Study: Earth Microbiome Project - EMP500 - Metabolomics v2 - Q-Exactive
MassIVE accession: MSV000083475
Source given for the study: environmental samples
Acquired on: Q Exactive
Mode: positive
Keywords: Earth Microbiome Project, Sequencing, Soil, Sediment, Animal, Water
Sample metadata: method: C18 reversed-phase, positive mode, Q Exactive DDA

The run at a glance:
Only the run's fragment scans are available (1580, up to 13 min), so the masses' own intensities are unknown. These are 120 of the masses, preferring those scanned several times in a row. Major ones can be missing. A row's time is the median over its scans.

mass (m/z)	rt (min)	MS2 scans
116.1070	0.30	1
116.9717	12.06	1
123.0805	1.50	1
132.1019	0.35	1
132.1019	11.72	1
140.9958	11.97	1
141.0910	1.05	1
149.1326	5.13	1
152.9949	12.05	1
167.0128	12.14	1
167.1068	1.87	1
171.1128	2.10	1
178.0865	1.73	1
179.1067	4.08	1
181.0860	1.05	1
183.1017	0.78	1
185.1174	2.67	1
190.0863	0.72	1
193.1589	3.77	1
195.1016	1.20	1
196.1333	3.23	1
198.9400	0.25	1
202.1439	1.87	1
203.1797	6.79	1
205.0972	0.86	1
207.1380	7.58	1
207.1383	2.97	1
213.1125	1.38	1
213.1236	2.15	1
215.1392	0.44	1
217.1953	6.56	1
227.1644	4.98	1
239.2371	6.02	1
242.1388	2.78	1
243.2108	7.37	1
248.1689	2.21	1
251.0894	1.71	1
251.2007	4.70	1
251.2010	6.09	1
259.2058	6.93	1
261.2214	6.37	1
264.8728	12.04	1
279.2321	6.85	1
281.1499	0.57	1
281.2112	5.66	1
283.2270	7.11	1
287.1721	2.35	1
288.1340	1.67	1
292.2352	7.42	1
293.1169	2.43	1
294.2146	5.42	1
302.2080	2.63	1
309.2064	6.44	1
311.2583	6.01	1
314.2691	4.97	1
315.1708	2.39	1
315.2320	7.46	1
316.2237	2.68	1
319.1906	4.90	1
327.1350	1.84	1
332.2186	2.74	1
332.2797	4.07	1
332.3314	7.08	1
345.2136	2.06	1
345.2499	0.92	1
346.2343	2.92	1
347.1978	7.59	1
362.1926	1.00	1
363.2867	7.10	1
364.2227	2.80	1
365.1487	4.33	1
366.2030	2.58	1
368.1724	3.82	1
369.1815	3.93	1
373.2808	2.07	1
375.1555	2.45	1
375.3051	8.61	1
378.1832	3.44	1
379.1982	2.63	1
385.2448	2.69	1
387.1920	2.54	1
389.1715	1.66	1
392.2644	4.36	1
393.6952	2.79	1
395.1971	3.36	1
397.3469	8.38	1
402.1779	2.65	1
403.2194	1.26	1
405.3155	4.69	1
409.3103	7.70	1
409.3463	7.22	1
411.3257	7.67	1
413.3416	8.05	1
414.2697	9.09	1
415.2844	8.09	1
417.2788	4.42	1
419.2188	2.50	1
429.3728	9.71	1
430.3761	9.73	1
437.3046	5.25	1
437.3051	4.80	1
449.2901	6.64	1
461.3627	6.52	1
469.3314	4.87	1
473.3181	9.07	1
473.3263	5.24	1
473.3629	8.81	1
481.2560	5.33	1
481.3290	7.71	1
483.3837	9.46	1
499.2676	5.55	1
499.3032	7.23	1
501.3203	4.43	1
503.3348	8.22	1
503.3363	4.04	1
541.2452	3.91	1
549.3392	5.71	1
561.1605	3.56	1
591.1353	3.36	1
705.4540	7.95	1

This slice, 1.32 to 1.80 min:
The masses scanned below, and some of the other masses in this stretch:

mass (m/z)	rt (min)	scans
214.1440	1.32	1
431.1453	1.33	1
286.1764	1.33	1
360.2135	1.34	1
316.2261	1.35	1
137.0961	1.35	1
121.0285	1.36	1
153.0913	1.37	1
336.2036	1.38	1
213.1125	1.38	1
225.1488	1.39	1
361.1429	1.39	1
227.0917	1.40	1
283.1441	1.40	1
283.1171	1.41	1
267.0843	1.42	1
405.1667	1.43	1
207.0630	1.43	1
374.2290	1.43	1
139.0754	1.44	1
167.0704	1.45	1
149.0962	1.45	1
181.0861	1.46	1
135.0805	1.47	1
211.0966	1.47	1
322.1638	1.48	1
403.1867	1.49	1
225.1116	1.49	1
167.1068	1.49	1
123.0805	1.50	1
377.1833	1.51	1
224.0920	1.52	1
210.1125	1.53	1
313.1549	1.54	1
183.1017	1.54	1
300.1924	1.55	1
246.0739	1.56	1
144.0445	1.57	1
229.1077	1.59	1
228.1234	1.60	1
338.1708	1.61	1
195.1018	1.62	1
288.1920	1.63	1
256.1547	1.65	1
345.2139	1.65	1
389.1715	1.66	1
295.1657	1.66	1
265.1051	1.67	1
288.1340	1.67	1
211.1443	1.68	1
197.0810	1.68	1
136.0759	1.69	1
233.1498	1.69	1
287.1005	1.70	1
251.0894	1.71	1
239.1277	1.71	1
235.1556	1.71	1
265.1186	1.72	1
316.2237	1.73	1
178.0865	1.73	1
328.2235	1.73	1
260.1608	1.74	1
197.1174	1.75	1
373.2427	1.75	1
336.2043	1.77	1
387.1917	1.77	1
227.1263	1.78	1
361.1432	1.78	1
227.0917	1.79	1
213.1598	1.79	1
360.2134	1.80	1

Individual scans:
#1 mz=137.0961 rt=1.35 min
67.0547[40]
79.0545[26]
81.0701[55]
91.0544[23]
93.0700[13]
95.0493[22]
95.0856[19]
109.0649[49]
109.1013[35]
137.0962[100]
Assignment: The ion is C9H13O+.
Annotated peaks:
67.0547 C5H7+ (C4H6O lost)
79.0545 C6H7+ (C3H6O lost)
81.0701 C6H9+ (C3H4O lost)
91.0544 C7H7+ (C2H6O lost)
93.0700 C7H9+ (C2H4O lost)
95.0493 C6H7O+ (C3H6 lost)
95.0856 C7H11+ (C2H2O lost)
109.0649 C7H9O+ (C2H4 lost)
109.1013 C8H13+ (CO lost)
137.0962 precursor

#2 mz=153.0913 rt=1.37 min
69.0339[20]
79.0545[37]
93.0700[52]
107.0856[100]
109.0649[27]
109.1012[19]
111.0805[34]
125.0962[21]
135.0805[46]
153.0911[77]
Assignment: The ion is C9H13O2+.
Annotated peaks:
69.0339 C4H5O+ (C5H8O lost)
79.0545 C6H7+ (C3H6O2 lost)
93.0700 C7H9+ (C2H4O2 lost)
107.0856 C8H11+ (CH2O2 lost)
109.0649 C7H9O+ (C2H4O lost)
109.1012 C8H13+ (CO2 lost)
111.0805 C7H11O+ (C2H2O lost)
125.0962 C8H13O+ (CO lost)
135.0805 C9H11O+ (H2O lost)
153.0911 precursor

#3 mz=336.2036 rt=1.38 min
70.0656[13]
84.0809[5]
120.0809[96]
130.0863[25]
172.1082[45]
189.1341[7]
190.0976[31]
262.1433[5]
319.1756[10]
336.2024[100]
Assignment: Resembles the [M+H]+ spectrum of 2-(2-amino-3-phenylpropanamido)-5-carbamimidamidopentanoic acid (NC(N)=NCCCC(NC(=O)C(N)Cc1ccccc1)C(=O)O, m/z 322.1874); the precursor differs by +CH2. Ion C16H26N5O3+, neutral C16H25N5O3. Suggests one more CH2 (methylated form or homolog). Treat the relationship as a lead only.
Annotated peaks:
70.0656 C4H8N+
84.0809 C5H10N+
120.0809 C8H10N+
130.0863 C6H12NO2+
172.1082 C7H14N3O2+
189.1341 C7H17N4O2+
190.0976 C10H12N3O+
336.2024 precursor

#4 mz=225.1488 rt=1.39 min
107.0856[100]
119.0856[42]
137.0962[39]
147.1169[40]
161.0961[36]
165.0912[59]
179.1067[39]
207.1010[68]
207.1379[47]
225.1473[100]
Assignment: Ion C13H21O3+, likely [M+H]+ of C13H20O3; structure open.
Annotated peaks:
107.0856 C8H11+
119.0856 C9H11+
137.0962 C9H13O+ (C4H8O2 lost)
161.0961 C11H13O+
165.0912 C10H13O2+ (C3H8O lost)
179.1067 C11H15O2+ (C2H6O lost)
207.1379 C13H19O2+ (H2O lost)
225.1473 precursor

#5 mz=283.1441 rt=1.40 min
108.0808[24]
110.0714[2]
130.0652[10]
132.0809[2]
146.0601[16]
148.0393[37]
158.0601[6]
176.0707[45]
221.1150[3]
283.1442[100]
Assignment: Ion C17H19N2O2+, likely [M+H]+ of C17H18N2O2; structure open.
Annotated peaks:
108.0808 C7H10N+
130.0652 C9H8N+
132.0809 C9H10N+
146.0601 C9H8NO+
148.0393 C8H6NO2+
158.0601 C10H8NO+
176.0707 C10H10NO2+
283.1442 precursor

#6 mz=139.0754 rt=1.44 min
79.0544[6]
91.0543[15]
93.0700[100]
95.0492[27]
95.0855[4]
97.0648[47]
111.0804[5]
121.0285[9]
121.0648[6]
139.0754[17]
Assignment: The ion is C8H11O2+.
Annotated peaks:
79.0544 C6H7+ (C2H4O2 lost)
91.0543 C7H7+ (CH4O2 lost)
93.0700 C7H9+ (CH2O2 lost)
95.0492 C6H7O+ (C2H4O lost)
95.0855 C7H11+ (CO2 lost)
97.0648 C6H9O+ (C2H2O lost)
111.0804 C7H11O+ (CO lost)
121.0648 C8H9O+ (H2O lost)
139.0754 precursor

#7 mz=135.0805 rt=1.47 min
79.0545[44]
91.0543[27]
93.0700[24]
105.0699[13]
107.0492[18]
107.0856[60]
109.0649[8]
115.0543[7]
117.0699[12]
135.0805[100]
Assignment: The ion is C9H11O+.
Annotated peaks:
79.0545 C6H7+ (C3H4O lost)
91.0543 C7H7+ (C2H4O lost)
93.0700 C7H9+ (C2H2O lost)
105.0699 C8H9+ (CH2O lost)
107.0492 C7H7O+ (C2H4 lost)
107.0856 C8H11+ (CO lost)
109.0649 C7H9O+ (C2H2 lost)
117.0699 C9H9+ (H2O lost)
135.0805 precursor

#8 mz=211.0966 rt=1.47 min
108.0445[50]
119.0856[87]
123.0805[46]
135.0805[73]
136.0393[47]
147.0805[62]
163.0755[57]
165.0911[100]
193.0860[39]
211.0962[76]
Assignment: The ion is C11H15O4+.
Annotated peaks:
119.0856 C9H11+ (C2H4O4 lost)
123.0805 C8H11O+ (C3H4O3 lost)
135.0805 C9H11O+ (C2H4O3 lost)
147.0805 C10H11O+ (CH2O2 + H2O lost)
163.0755 C10H11O2+ (CH4O2 lost)
165.0911 C10H13O2+ (CH2O2 lost)
193.0860 C11H13O3+ (H2O lost)
211.0962 precursor

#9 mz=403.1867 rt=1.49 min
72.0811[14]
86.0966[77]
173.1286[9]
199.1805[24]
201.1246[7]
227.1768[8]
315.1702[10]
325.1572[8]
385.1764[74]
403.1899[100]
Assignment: Losses from the precursor: H2O to 385.1764. Small ions: 173.1286 C8H17N2O2+, 86.0966 C5H12N+, 72.0811 C4H10N+.

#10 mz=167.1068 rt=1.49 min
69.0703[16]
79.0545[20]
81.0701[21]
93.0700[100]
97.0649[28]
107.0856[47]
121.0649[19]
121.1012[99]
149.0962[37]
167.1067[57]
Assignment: The ion is C10H15O2+.
Annotated peaks:
69.0703 C5H9+ (C5H6O2 lost)
79.0545 C6H7+ (C4H8O2 lost)
81.0701 C6H9+ (C4H6O2 lost)
93.0700 C7H9+ (C3H6O2 lost)
97.0649 C6H9O+ (C4H6O lost)
107.0856 C8H11+ (C2H4O2 lost)
121.0649 C8H9O+ (C2H6O lost)
149.0962 C10H13O+ (H2O lost)
167.1067 precursor

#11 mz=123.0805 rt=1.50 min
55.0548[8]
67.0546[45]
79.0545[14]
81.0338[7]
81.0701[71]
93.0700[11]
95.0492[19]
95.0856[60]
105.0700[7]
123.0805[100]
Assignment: The ion is C8H11O+.
Annotated peaks:
55.0548 C4H7+ (C4H4O lost)
67.0546 C5H7+ (C3H4O lost)
79.0545 C6H7+ (C2H4O lost)
81.0338 C5H5O+ (C3H6 lost)
81.0701 C6H9+ (C2H2O lost)
93.0700 C7H9+ (CH2O lost)
95.0492 C6H7O+ (C2H4 lost)
95.0856 C7H11+ (CO lost)
105.0700 C8H9+ (H2O lost)
123.0805 precursor

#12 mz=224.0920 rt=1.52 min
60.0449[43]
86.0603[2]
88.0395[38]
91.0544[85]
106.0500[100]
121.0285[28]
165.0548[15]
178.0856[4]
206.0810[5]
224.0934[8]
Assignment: Ion C11H14NO4+, likely [M+H]+ of C11H13NO4; structure open. Class: Carboxylic acids and derivatives.
Ranked candidates for C11H13NO4 [M+H]+:
phenylacetylserine, O=C(Cc1ccccc1)NC(CO)C(=O)O: 22%
something else: 78%
Annotated peaks:
60.0449 C2H6NO+
88.0395 C3H6NO2+
91.0544 C7H7+
106.0500 C3H8NO3+
121.0285 C7H5O2+
165.0548 C9H9O3+ (C2H5NO lost)
178.0856 C10H12NO2+ (CH2O2 lost)
206.0810 C11H12NO3+ (H2O lost)
224.0934 precursor

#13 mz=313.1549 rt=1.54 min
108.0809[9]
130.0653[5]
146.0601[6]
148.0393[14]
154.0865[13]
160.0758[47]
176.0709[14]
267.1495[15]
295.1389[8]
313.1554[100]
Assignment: The ion is C18H21N2O3+.
Annotated peaks:
108.0809 C7H10N+
130.0653 C9H8N+
146.0601 C9H8NO+
148.0393 C8H6NO2+
154.0865 C8H12NO2+
160.0758 C10H10NO+
176.0709 C10H10NO2+
267.1495 C17H19N2O+ (CH2O2 lost)
313.1554 precursor

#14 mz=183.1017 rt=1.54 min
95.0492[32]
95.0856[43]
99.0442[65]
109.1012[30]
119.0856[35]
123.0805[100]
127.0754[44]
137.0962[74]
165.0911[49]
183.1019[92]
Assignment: The ion is C10H15O3+.
Annotated peaks:
95.0492 C6H7O+ (C4H8O2 lost)
95.0856 C7H11+ (C3H4O3 lost)
99.0442 C5H7O2+ (C5H8O lost)
109.1012 C8H13+ (C2H2O3 lost)
119.0856 C9H11+ (CH2O2 + H2O lost)
123.0805 C8H11O+ (C2H4O2 lost)
127.0754 C7H11O2+ (C3H4O lost)
137.0962 C9H13O+ (CH2O2 lost)
165.0911 C10H13O2+ (H2O lost)
183.1019 precursor

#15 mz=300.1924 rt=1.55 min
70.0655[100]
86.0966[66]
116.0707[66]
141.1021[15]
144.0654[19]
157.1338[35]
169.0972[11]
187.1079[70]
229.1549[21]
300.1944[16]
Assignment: Ion C14H26N3O4+, likely [M+H]+ of C14H25N3O4; structure open.
Annotated peaks:
70.0655 C4H8N+
86.0966 C5H12N+
116.0707 C5H10NO2+
141.1021 C7H13N2O+
144.0654 C6H10NO3+
157.1338 C8H17N2O+
169.0972 C8H13N2O2+
187.1079 C8H15N2O3+
229.1549 C11H21N2O3+ (C3H5NO lost)
300.1944 precursor

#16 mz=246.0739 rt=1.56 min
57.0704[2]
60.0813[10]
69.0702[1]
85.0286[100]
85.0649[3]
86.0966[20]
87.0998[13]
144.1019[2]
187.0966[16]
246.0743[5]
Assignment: Appears at about the same time as scan 12, and the two masses fit one molecule, C11H13NO4, as [M+H]+ there and [M+Na]+ here. That would make the ion C11H13NNaO4+.
Annotated peaks:
60.0813 C3H10N+
85.0286 C4H5O2+
246.0743 precursor

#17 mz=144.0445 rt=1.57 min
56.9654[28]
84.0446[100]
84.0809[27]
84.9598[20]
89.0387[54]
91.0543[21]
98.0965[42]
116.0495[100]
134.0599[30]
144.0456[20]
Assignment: The ion is C9H6NO+.

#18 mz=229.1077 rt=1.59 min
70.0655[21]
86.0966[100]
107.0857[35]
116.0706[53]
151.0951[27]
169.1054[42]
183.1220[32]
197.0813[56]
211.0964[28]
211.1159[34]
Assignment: Losses from the precursor: H2O to 211.0964, CH4O to 197.0813. Small ions: 107.0857 C8H11+, 86.0966 C5H12N+, 70.0655 C4H8N+. Possible markers: 86.0966 (leucine or isoleucine immonium), 70.0655 (proline immonium).

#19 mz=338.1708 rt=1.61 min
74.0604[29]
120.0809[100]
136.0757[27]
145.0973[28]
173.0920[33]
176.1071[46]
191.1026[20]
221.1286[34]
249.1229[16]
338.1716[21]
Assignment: Ion C16H24N3O5+, likely [M+H]+ of C16H23N3O5; structure open. Class: Polypeptides.
Ranked candidates for C16H23N3O5 [M+H]+:
Phe-Thr-Ala, CC(NC(=O)C(NC(=O)C(N)Cc1ccccc1)C(C)O)C(=O)O: 15%
Thr-Phe-Ala, CC(NC(=O)C(Cc1ccccc1)NC(=O)C(N)C(C)O)C(=O)O: 6%
something else: 79%
Annotated peaks:
74.0604 C3H8NO+
120.0809 C8H10N+
136.0757 C8H10NO+
145.0973 C6H13N2O2+
173.0920 C7H13N2O3+
176.1071 C11H14NO+
191.1026 C7H15N2O4+
221.1286 C12H17N2O2+
249.1229 C13H17N2O3+ (C3H7NO2 lost)
338.1716 precursor

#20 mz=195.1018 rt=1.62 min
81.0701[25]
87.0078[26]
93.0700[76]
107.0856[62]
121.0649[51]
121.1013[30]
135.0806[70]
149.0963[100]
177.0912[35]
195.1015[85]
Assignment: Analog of Dihydroactinidiolide (CC1(C)CCCC2(C)OC(=O)C=C12); mass difference +13.9793, +O -H2. Ion C11H15O3+, neutral C11H14O3. The scaffold is a hypothesis.
Annotated peaks:
81.0701 C6H9+
93.0700 C7H9+
107.0856 C8H11+ (C3H4O3 lost)
121.0649 C8H9O+ (C3H6O2 lost)
135.0806 C9H11O+ (C2H4O2 lost)
149.0963 C10H13O+ (CH2O2 lost)
177.0912 C11H13O2+ (H2O lost)
195.1015 precursor

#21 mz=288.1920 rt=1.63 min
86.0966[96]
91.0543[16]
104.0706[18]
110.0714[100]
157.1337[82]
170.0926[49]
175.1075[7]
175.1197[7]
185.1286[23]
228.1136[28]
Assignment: Ion C13H26N3O4+, likely [M+H]+ of C13H25N3O4; structure open.
Annotated peaks:
86.0966 C5H12N+
91.0543 C7H7+
104.0706 C4H10NO2+
110.0714 C5H8N3+
157.1337 C8H17N2O+
170.0926 C7H12N3O2+
175.1075 C7H15N2O3+
185.1286 C9H17N2O2+

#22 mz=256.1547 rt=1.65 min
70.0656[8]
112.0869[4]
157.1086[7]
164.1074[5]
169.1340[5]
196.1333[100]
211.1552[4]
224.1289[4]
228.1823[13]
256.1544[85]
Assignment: Best ion formula, uncertain: C13H22NO4+.
Annotated peaks:
70.0656 C4H8N+
164.1074 C10H14NO+ (C3H8O3 lost)
196.1333 C11H18NO2+ (C2H4O2 lost)
224.1289 C12H18NO3+ (CH4O lost)
256.1544 precursor

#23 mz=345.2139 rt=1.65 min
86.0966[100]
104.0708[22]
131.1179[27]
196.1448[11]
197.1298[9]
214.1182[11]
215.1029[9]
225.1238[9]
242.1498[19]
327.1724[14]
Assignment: Ion C15H29N4O5+, likely [M+H]+ of C15H28N4O5; structure open.
Ranked candidates for C15H28N4O5 [M+H]+:
CC(C)CC(N)C(=O)NC(C)C(=O)NC(C)C(=O)NC(C)C(=O)O: 10%
something else: 90%
Annotated peaks:
86.0966 C5H12N+
104.0708 C4H10NO2+
131.1179 C6H15N2O+
196.1448 C10H18N3O+
214.1182 C9H16N3O3+
215.1029 C9H15N2O4+
225.1238 C11H17N2O3+
242.1498 C11H20N3O3+

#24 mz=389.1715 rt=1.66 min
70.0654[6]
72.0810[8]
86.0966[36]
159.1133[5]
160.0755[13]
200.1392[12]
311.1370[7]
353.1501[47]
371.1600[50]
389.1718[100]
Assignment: Best ion formula, uncertain: C20H25N2O6+.
Annotated peaks:
70.0654 C4H8N+
72.0810 C4H10N+
86.0966 C5H12N+
159.1133 C7H15N2O2+
160.0755 C10H10NO+
311.1370 C15H21NO6+•
353.1501 C20H21N2O4+ (2 H2O lost)
371.1600 C20H23N2O5+ (H2O lost)
389.1718 precursor

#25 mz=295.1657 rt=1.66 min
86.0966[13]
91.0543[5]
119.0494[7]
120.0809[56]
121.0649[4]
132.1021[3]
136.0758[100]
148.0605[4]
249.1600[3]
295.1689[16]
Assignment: Level 2: H-Tyr-Leu-OH | C15H22N2O4 | [M+H]+ | CC(C)CC(NC(=O)C(N)Cc1ccc(O)cc1)C(=O)O No standard was run, so an isomer is possible.
Annotated peaks:
86.0966 C5H12N+
91.0543 C7H7+
119.0494 C8H7O+
120.0809 C8H10N+
121.0649 C8H9O+
132.1021 C6H14NO2+
136.0758 C8H10NO+
249.1600 C14H21N2O2+ (CH2O2 lost)
295.1689 precursor

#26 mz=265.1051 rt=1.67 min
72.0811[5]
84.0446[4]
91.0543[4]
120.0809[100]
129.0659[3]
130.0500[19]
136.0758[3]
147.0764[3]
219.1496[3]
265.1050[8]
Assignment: Small ions: 130.0500 C5H8NO3+, 120.0809 C8H10N+. Possible markers: 120.0809 (phenylalanine immonium).

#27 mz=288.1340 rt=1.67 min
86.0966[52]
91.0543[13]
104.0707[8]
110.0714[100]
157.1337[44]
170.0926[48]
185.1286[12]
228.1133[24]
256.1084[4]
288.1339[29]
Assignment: The ion is C15H18N3O3+. Class: Carboxylic acids and derivatives.
Annotated peaks:
86.0966 C5H12N+
91.0543 C7H7+
104.0707 C4H10NO2+
110.0714 C5H8N3+
170.0926 C7H12N3O2+
228.1133 C13H14N3O+ (C2H4O2 lost)
256.1084 C14H14N3O2+ (CH4O lost)
288.1339 precursor

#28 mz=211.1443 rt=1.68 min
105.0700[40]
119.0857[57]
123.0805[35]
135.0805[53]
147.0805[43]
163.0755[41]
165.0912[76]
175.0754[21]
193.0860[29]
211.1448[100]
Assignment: Best ion formula, uncertain: C11H19N2O2+.
Annotated peaks:
105.0700 C8H9+
119.0857 C9H11+ (C2H8N2O2 lost)
123.0805 C8H11O+ (C3H8N2O lost)
135.0805 C9H11O+ (C2H8N2O lost)
147.0805 C10H11O+
165.0912 C10H13O2+ (CH6N2 lost)
211.1448 precursor

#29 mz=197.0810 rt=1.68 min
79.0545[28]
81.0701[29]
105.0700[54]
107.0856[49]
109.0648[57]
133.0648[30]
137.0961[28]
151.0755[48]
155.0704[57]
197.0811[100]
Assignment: Ion C10H13O4+, likely [M+H]+ of C10H12O4; structure open.
Ranked candidates for C10H12O4 [M+H]+:
Cantharidin, CC12C(=O)OC(=O)C1(C)C1CCC2O1: 14%
6-methyl-3,9-dioxatricyclo[5.3.1.04,11]undecane-2,10-dione, CC1CC2OC(=O)C3C(=O)OCC1C23: 3%
something else: 83%
Annotated peaks:
79.0545 C6H7+
81.0701 C6H9+
105.0700 C8H9+ (C2H4O4 lost)
107.0856 C8H11+ (C2H2O4 lost)
109.0648 C7H9O+ (C3H4O3 lost)
133.0648 C9H9O+ (CH2O2 + H2O lost)
151.0755 C9H11O2+ (CH2O2 lost)
155.0704 C8H11O3+ (C2H2O lost)
197.0811 precursor

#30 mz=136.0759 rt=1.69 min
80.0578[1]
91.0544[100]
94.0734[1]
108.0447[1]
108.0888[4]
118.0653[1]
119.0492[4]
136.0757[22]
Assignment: The ion is C8H10NO+. Class: Benzene and substituted derivatives.
Annotated peaks:
91.0544 C7H7+ (CH3NO lost)
136.0757 precursor

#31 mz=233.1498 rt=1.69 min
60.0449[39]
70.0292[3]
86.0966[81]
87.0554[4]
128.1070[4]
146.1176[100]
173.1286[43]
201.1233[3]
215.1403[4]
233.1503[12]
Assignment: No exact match. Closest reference: Serylleucine, CC(C)CC(NC(=O)C(N)CO)C(=O)O ([M+H]+ 219.1339), shifted by +14.0157 (+CH2). Likely C10H20N2O4, observed as [M+H]+. Reads as one more CH2 (methylated form or homolog). The link is tentative.
Annotated peaks:
60.0449 C2H6NO+
86.0966 C5H12N+
87.0554 C3H7N2O+
146.1176 C7H16NO2+ (C3H5NO2 lost)
173.1286 C8H17N2O2+ (C2H4O2 lost)
201.1233 C9H17N2O3+ (CH4O lost)
233.1503 precursor

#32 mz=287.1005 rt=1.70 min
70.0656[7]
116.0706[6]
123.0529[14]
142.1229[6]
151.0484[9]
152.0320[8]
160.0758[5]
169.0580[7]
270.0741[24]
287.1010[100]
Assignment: [M+Na]+ of C13H16N2O4, probably Phenylacetylglutamine, NC(=O)CCC(NC(=O)Cc1ccccc1)C(=O)O. Class: Carboxylic acids and derivatives.
Ranked candidates for C13H16N2O4 [M+Na]+:
Phenylacetylglutamine, NC(=O)CCC(NC(=O)Cc1ccccc1)C(=O)O: 86%
something else: 14%
Annotated peaks:
70.0656 C4H8N+
116.0706 C5H10NO2+
123.0529 C4H8N2NaO+
151.0484 C5H8N2NaO2+
152.0320 C5H7NNaO3+
160.0758 C10H10NO+
169.0580 C5H10N2NaO3+
270.0741 C13H13NNaO4+ (NH3 lost)
287.1010 precursor

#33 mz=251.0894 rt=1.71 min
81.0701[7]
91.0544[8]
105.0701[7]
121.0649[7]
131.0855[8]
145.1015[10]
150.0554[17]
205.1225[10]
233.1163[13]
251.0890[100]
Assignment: Small ions: 131.0855 C10H11+, 121.0649 C8H9O+, 105.0701 C8H9+, 91.0544 C7H7+, 81.0701 C6H9+. Possible markers: 91.0544 (benzyl or tropylium).

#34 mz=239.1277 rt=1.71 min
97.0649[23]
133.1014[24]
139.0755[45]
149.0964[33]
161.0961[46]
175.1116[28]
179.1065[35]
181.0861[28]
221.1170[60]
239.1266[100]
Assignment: Ion C13H19O4+, likely [M+H]+ of C13H18O4; structure open.
Annotated peaks:
97.0649 C6H9O+
139.0755 C8H11O2+
149.0964 C10H13O+ (C3H6O3 lost)
161.0961 C11H13O+ (C2H6O3 lost)
175.1116 C12H15O+ (CH2O2 + H2O lost)
179.1065 C11H15O2+ (C2H4O2 lost)
181.0861 C10H13O3+ (C3H6O lost)
221.1170 C13H17O3+ (H2O lost)
239.1266 precursor

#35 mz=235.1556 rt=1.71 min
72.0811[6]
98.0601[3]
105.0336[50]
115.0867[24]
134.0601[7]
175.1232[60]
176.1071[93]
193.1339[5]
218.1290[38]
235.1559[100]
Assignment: The ion is C12H19N4O+. Class: Benzene and substituted derivatives.
Annotated peaks:
72.0811 C4H10N+
105.0336 C7H5O+
115.0867 C5H11N2O+
134.0601 C8H8NO+
175.1232 C11H15N2+ (CH4N2O lost)
176.1071 C11H14NO+ (CH5N3 lost)
193.1339 C11H17N2O+ (CH2N2 lost)
218.1290 C12H16N3O+ (NH3 lost)
235.1559 precursor

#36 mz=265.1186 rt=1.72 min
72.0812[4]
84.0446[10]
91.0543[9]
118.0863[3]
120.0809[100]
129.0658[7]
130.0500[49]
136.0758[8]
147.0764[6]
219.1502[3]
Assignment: Appears at about the same time as scan 32, and together they fit one molecule, C13H16N2O4, as [M+Na]+ there and [M+H]+ here. [M+H]+ of C13H16N2O4, probably Phenylacetylglutamine, NC(=O)CCC(NC(=O)Cc1ccccc1)C(=O)O. Class: Carboxylic acids and derivatives.
Ranked candidates for C13H16N2O4 [M+H]+:
Phenylacetylglutamine, NC(=O)CCC(NC(=O)Cc1ccccc1)C(=O)O: 82%
something else: 18%
Annotated peaks:
72.0812 C4H10N+
84.0446 C4H6NO+
91.0543 C7H7+ benzyl/tropylium
120.0809 C8H10N+
129.0658 C5H9N2O2+
130.0500 C5H8NO3+
136.0758 C8H10NO+
147.0764 C5H11N2O3+

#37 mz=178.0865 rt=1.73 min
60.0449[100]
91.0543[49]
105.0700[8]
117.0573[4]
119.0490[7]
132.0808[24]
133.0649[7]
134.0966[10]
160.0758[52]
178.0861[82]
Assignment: The ion is C10H12NO2+.
Ranked candidates:
benzylpenilloaldehyde, O=CCNC(=O)Cc1ccccc1 as [M+H]+: 9%
NCCOC(=O)C(O)c1ccccc1 as [M+H-H2O]+ (in silico): 7%
something else: 84%
Annotated peaks:
60.0449 C2H6NO+
91.0543 C7H7+ (C3H5NO2 lost)
105.0700 C8H9+ (C2H3NO2 lost)
119.0490 C8H7O+ (C2H5NO lost)
132.0808 C9H10N+ (CH2O2 lost)
133.0649 C9H9O+ (CH3NO lost)
134.0966 C9H12N+ (CO2 lost)
160.0758 C10H10NO+ (H2O lost)
178.0861 precursor

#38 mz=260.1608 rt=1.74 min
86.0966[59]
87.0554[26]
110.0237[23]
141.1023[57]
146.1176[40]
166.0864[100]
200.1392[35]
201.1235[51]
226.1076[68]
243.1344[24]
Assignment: Ion C11H22N3O4+, likely [M+H]+ of C11H21N3O4; structure open. Class: Carboxylic acids and derivatives.
Ranked candidates for C11H21N3O4 [M+H]+:
CCC(C)C(NC(=O)C(N)CC(N)=O)C(=O)OC (in silico): 10%
something else: 90%
Annotated peaks:
86.0966 C5H12N+
87.0554 C3H7N2O+
110.0237 C5H4NO2+
141.1023 C7H13N2O+
146.1176 C7H16NO2+
166.0864 C9H12NO2+
200.1392 C9H18N3O2+ (C2H4O2 lost)
201.1235 C9H17N2O3+ (C2H5NO lost)
243.1344 C11H19N2O4+ (NH3 lost)

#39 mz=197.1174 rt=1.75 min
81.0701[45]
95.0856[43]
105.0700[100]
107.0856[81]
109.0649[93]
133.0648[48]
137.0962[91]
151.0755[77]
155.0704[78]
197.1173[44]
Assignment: Ion C11H17O3+, likely [M+H]+ of C11H16O3; structure open.
Annotated peaks:
81.0701 C6H9+
95.0856 C7H11+
105.0700 C8H9+ (C3H8O3 lost)
107.0856 C8H11+ (C3H6O3 lost)
109.0649 C7H9O+ (C4H8O2 lost)
133.0648 C9H9O+
137.0962 C9H13O+ (C2H4O2 lost)
151.0755 C9H11O2+ (C2H6O lost)
155.0704 C8H11O3+ (C3H6 lost)
197.1173 precursor

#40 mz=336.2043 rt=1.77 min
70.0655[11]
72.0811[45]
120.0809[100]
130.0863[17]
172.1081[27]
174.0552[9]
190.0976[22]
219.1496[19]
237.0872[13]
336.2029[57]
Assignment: Ion C16H26N5O3+, likely [M+H]+ of C16H25N5O3; structure open. Class: Carboxylic acids and derivatives.
Ranked candidates for C16H25N5O3 [M+H]+:
COC(=O)C(CCCNC(=N)N)NC(=O)C(N)Cc1ccccc1 (in silico): 12%
N=C(N)NCCCCC(NC(=O)C(N)Cc1ccccc1)C(=O)O (in silico): 6%
something else: 82%
Annotated peaks:
70.0655 C4H8N+
72.0811 C4H10N+
120.0809 C8H10N+
130.0863 C6H12NO2+
172.1081 C7H14N3O2+
174.0552 C10H8NO2+
190.0976 C10H12N3O+
219.1496 C13H19N2O+
336.2029 precursor

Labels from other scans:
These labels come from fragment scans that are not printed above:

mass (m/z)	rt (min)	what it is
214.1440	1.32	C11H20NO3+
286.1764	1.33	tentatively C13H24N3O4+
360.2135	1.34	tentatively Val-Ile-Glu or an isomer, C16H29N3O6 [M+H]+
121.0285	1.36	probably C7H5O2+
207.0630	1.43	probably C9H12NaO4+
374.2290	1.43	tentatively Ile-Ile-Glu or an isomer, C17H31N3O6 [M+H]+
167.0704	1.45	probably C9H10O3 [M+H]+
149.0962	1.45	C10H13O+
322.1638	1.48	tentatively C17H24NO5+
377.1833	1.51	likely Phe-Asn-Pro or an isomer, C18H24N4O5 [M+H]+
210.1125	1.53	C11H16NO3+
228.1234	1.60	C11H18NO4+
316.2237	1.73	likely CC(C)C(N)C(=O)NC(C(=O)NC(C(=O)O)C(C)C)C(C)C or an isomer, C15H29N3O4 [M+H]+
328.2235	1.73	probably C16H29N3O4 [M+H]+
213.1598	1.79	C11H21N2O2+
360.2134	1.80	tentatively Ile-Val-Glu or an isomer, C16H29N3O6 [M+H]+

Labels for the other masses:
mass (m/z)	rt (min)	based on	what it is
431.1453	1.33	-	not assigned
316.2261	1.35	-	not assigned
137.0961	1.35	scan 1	C9H13O+
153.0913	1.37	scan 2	C9H13O2+
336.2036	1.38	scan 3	probably C16H25N5O3 [M+H]+
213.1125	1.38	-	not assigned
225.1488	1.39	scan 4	probably C13H20O3 [M+H]+
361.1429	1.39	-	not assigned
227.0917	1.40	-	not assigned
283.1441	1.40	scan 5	probably C17H18N2O2 [M+H]+
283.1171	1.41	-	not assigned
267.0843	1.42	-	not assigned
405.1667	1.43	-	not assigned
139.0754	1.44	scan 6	C8H11O2+
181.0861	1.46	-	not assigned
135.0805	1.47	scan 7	C9H11O+
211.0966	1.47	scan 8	C11H15O4+
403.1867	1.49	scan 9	not assigned
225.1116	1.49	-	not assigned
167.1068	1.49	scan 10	C10H15O2+
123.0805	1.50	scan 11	C8H11O+
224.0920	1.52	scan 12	probably C11H13NO4 [M+H]+
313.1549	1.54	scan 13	C18H21N2O3+
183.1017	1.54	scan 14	C10H15O3+
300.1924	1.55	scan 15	probably C14H25N3O4 [M+H]+
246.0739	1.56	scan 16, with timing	probably [M+Na]+ of the molecule that gives 224.0920 (C11H13NO4)
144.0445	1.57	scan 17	probably C9H6NO+
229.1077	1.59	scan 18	not assigned
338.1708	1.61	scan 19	probably C16H23N3O5 [M+H]+
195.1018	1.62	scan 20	C11H15O3+
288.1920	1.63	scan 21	probably C13H25N3O4 [M+H]+
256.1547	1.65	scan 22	tentatively C13H22NO4+
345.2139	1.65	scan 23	probably C15H28N4O5 [M+H]+
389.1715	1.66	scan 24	tentatively C20H25N2O6+
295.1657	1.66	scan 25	putatively H-Tyr-Leu-OH or an isomer, C15H22N2O4 [M+H]+
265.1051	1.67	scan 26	not assigned
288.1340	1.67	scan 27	C15H18N3O3+
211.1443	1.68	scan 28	tentatively C11H19N2O2+
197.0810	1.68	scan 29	probably C10H12O4 [M+H]+
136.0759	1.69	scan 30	C8H10NO+
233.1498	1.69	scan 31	probably C10H20N2O4 [M+H]+
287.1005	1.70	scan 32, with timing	probably [M+Na]+ of the molecule that gives 265.1186 (likely Phenylacetylglutamine)
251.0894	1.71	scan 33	not assigned
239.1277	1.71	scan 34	probably C13H18O4 [M+H]+
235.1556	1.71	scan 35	C12H19N4O+
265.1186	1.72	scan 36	likely Phenylacetylglutamine, C13H16N2O4 [M+H]+
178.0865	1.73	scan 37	C10H12NO2+
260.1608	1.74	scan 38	probably C11H21N3O4 [M+H]+
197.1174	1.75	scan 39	probably C11H16O3 [M+H]+
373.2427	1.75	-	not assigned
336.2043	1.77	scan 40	probably C16H25N5O3 [M+H]+
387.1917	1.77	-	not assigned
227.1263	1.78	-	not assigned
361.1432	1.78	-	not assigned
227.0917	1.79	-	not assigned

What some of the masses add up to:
- At 1.52 min, 2 masses probably come from one molecule, C11H13NO4: 224.0920 [M+H]+ and 246.0739 [M+Na]+.
- At 1.72 min, 2 masses probably come from one molecule, likely Phenylacetylglutamine (C13H16N2O4): 265.1186 [M+H]+ and 287.1005 [M+Na]+.